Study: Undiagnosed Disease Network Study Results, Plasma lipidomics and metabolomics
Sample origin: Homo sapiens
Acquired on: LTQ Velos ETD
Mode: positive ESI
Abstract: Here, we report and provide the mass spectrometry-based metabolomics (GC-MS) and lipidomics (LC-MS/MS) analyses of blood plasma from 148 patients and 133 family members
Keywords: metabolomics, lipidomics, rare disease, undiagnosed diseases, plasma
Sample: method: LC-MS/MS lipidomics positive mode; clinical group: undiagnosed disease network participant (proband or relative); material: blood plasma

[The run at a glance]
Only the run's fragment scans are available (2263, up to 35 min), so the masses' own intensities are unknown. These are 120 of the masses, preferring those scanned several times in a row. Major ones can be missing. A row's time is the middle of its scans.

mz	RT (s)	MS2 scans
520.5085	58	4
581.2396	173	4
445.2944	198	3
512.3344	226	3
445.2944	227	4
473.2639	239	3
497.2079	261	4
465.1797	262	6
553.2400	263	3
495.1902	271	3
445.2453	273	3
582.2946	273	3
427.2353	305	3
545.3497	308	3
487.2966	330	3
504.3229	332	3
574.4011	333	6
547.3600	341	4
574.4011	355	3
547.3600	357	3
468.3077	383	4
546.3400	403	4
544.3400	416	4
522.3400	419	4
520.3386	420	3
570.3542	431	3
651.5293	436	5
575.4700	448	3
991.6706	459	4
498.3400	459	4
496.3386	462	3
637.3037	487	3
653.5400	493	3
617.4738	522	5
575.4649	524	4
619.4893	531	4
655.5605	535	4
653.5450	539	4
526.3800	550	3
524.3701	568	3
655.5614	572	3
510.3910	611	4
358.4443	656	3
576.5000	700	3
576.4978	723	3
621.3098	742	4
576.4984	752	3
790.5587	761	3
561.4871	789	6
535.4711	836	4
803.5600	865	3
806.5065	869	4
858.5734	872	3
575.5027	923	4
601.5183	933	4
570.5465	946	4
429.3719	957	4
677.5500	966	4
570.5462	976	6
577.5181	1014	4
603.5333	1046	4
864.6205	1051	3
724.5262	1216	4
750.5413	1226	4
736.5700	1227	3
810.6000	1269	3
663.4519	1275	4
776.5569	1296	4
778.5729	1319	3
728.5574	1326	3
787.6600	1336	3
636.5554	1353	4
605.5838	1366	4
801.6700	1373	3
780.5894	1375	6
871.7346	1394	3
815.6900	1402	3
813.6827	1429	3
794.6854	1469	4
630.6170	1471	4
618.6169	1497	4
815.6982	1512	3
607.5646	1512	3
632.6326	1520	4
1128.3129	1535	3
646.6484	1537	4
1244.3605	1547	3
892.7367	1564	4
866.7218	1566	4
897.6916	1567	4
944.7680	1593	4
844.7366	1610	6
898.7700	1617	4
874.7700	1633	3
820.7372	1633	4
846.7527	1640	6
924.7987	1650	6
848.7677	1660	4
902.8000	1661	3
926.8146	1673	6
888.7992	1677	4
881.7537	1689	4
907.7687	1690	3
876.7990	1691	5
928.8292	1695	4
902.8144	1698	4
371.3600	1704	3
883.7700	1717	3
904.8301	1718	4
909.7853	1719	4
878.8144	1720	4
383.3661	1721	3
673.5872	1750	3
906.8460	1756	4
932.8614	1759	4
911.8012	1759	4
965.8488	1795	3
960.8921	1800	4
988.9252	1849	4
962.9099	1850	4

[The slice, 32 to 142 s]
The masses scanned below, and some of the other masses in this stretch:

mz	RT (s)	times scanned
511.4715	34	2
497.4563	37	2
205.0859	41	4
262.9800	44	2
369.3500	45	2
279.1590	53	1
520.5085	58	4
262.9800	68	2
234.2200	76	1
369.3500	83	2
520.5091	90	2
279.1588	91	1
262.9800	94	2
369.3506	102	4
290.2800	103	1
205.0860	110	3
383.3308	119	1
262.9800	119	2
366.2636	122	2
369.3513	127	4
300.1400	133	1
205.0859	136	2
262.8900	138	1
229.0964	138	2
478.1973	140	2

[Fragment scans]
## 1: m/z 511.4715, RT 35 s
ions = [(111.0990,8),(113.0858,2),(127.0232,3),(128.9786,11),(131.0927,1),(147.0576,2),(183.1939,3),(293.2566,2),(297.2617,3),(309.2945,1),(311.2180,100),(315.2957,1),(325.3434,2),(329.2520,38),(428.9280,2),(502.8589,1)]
Ion formula C32H63O4+; adduct and structure open. This scan alone may not settle the call. Much of the strong signal is not assigned to this ion.

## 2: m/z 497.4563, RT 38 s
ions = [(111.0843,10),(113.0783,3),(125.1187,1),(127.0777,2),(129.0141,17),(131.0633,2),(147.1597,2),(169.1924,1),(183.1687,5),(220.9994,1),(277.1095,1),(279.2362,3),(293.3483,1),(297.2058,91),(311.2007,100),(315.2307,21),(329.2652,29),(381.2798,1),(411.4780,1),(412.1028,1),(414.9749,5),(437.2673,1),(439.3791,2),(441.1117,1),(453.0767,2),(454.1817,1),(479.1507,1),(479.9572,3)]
Ion formula C31H61O4+; adduct and structure open. This scan alone may not settle the call. Much of the strong signal is not assigned to this ion.

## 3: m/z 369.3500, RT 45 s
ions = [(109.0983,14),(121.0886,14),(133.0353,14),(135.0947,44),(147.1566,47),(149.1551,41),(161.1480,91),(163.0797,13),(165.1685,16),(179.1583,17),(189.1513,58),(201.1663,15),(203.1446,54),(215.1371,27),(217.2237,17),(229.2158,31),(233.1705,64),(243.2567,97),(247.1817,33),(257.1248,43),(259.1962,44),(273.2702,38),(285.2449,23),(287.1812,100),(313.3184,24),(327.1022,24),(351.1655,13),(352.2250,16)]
Ion formula C27H45+; adduct and structure open. This scan alone may not settle the call. Much of the strong signal is not assigned to this ion.

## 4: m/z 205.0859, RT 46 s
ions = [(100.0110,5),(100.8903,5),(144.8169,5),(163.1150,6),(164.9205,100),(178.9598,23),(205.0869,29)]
Likely inorganic or metal-containing ion. This scan alone may not settle the call. Estimated probability 0.78.

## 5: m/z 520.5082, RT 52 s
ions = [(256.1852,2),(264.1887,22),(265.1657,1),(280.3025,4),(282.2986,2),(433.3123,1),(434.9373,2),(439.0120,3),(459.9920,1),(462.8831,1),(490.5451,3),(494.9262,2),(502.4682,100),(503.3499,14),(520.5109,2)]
Ion formula C34H66NO2+; adduct and structure open. This scan alone may not settle the call. Much of the strong signal is not assigned to this ion.

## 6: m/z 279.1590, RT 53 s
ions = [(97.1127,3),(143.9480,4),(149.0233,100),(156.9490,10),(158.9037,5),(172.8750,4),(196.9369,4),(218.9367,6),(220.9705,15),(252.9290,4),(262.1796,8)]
C16H23O4+; most likely C16H22O4 as [M+H]+. No structure assigned. Estimated probability 0.91. Class: Benzene and substituted derivatives. This scan alone may not settle the call.
Peak formulas, by exact mass:
149.0233 C8H5O3+

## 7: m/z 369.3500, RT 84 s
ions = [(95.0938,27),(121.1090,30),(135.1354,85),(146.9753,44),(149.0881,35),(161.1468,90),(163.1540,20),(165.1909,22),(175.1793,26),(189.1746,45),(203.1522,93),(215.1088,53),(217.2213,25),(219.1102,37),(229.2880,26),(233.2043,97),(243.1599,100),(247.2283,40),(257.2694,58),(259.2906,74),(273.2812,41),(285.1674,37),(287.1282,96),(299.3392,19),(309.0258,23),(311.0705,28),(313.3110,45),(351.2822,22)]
Ion formula C27H45+; adduct and structure open. This scan alone may not settle the call. Much of the strong signal is not assigned to this ion.

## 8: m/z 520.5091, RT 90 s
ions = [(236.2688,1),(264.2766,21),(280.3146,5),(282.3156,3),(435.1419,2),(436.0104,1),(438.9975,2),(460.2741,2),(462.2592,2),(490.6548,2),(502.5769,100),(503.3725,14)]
Ion formula C34H66NO2+; adduct and structure open. This scan alone may not settle the call. Much of the strong signal is not assigned to this ion.

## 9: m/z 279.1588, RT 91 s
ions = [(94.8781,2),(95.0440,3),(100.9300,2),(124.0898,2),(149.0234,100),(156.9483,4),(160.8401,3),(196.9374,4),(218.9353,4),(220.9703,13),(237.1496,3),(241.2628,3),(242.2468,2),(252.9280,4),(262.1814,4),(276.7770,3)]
C16H23O4+; most likely C16H22O4 as [M+H]+. No structure assigned. Estimated probability 0.89. Class: Benzene and substituted derivatives. This scan alone may not settle the call.
Structure candidates for C16H22O4 [M+H]+, most likely first:
Dibutyl phthalate, CCCCOC(=O)c1ccccc1C(=O)OCCCC (0.27)
Diisobutyl phthalate, CC(C)COC(=O)c1ccccc1C(=O)OCC(C)C (0.07)
Octyl hydrogen phthalate, CCCCCCCCOC(=O)c1ccccc1C(=O)O (0.05)
other (0.61)
Peak formulas, by exact mass:
149.0234 C8H5O3+

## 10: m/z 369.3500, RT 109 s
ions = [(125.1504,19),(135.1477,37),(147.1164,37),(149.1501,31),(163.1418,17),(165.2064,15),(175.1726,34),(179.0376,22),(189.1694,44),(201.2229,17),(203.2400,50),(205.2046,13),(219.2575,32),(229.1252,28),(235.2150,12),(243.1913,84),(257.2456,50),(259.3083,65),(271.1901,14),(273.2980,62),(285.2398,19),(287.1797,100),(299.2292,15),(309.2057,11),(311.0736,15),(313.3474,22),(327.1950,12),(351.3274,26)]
Ion formula C27H45+; adduct and structure open. This scan alone may not settle the call. Much of the strong signal is not assigned to this ion.

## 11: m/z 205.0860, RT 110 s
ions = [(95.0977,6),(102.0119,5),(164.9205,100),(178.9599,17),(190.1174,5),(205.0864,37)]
Likely inorganic or metal-containing ion. This scan alone may not settle the call. Estimated probability 0.78.

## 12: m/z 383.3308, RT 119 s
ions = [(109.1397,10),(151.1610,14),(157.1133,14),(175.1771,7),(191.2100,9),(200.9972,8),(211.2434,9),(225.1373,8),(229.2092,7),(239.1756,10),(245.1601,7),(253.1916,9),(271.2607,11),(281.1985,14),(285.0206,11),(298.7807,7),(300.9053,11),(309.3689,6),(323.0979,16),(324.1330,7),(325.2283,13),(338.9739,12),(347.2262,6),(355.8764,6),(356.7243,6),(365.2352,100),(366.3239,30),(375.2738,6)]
Tentative composition C27H43O+. This scan alone may not settle the call. Much of the strong signal is not assigned to this ion.

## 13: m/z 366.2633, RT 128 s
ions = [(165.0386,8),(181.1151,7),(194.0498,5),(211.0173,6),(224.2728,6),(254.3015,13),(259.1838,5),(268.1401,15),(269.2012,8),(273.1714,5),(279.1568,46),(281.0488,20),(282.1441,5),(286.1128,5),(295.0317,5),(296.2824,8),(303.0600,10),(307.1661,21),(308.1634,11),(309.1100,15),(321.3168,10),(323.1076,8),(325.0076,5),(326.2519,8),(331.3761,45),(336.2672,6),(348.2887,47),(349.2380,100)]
Tentative composition C21H36NO4+. Much of the strong signal is not assigned to this ion.

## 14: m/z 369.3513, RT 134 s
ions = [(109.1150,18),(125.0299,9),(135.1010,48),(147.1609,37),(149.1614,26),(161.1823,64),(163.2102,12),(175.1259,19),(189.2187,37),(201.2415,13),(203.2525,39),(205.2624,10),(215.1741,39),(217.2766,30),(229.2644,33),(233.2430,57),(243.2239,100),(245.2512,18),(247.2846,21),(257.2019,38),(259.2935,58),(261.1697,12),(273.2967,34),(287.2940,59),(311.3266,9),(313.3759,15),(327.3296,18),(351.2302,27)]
Ion formula C27H45+; adduct and structure open. This scan alone may not settle the call. Much of the strong signal is not assigned to this ion.

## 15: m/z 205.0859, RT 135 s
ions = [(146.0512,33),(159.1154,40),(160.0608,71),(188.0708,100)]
Tentative composition C12H13O3+. This scan alone may not settle the call.

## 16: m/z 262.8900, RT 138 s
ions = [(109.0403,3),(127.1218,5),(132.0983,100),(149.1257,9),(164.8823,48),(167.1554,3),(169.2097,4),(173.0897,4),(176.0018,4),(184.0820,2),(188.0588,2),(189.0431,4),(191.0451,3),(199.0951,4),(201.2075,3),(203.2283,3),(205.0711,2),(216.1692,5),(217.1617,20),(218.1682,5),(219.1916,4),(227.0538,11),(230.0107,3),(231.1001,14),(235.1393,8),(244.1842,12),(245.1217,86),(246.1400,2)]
Likely inorganic or metal-containing ion. This scan alone may not settle the call. Estimated probability 0.78.

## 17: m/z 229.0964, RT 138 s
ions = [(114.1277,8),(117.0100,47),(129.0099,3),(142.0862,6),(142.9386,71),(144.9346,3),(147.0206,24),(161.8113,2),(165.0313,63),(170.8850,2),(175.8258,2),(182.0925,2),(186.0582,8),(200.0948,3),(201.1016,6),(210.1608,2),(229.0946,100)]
Not annotated.

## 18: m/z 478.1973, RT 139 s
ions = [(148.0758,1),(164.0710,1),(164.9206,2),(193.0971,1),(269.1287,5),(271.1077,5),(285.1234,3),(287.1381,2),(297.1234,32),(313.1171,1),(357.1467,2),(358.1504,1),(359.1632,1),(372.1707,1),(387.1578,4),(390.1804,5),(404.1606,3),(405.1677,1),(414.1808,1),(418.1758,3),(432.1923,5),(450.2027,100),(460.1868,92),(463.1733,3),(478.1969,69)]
Ion formula C26H28N3O6+; adduct and structure open. Estimated probability 1.00. Class: Tetrapyrroles and derivatives.
Structure candidates for C26H27N3O6 [M+H]+, most likely first:
C=CC1=C(C)C(=O)N=C1C=c1[nH]c(=Cc2[nH]c(C=O)c(C)c2CCC(=O)O)c(CCC(=O)O)c1C (in silico) (0.06)
C=CC1=C(C)C(C=c2[nH]c(=Cc3[nH]c(C=O)c(C)c3CCC(=O)O)c(CCC(=O)O)c2C)=NC1=O (in silico) (0.06)
other (0.88)
Peak formulas, by exact mass:
478.1969 precursor
460.1868 C26H26N3O5+
450.2027 C25H28N3O5+
432.1923 C25H26N3O4+
390.1804 C23H24N3O3+
387.1578 C25H23O4+
297.1234 C17H17N2O3+
271.1077 C15H15N2O3+
269.1287 C16H17N2O2+

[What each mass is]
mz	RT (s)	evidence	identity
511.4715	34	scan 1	probably C32H63O4+ (the spectrum may be mixed)
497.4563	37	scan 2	probably C31H61O4+ (the spectrum may be mixed)
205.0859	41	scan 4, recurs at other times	probably an inorganic or metal-containing ion (perhaps background, or a peak's tail)
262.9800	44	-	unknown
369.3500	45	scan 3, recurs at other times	probably C27H45+ (the spectrum may be mixed) (perhaps background, or a peak's tail)
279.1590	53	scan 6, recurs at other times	probably C16H22O4 [M+H]+ (perhaps background, or a peak's tail)
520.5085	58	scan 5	probably C34H66NO2+ (the spectrum may be mixed)
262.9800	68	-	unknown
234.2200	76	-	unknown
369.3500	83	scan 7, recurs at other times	probably C27H45+ (the spectrum may be mixed) (perhaps background, or a peak's tail)
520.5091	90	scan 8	probably C34H66NO2+ (the spectrum may be mixed)
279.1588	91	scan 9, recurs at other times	probably C16H22O4 [M+H]+ (perhaps background, or a peak's tail)
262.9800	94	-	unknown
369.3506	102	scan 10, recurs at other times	probably C27H45+ (the spectrum may be mixed) (perhaps background, or a peak's tail)
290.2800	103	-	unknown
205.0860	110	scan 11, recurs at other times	probably an inorganic or metal-containing ion (perhaps background, or a peak's tail)
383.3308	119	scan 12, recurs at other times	tentatively C27H43O+ (the spectrum may be mixed) (perhaps background, or a peak's tail)
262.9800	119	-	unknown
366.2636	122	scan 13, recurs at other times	tentatively C21H36NO4+ (the spectrum may be mixed) (perhaps background, or a peak's tail)
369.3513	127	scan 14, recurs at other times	probably C27H45+ (the spectrum may be mixed) (perhaps background, or a peak's tail)
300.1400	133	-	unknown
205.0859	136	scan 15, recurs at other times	tentatively C12H13O3+ (perhaps background, or a peak's tail)
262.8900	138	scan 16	probably an inorganic or metal-containing ion
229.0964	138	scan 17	unknown
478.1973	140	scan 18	C26H28N3O6+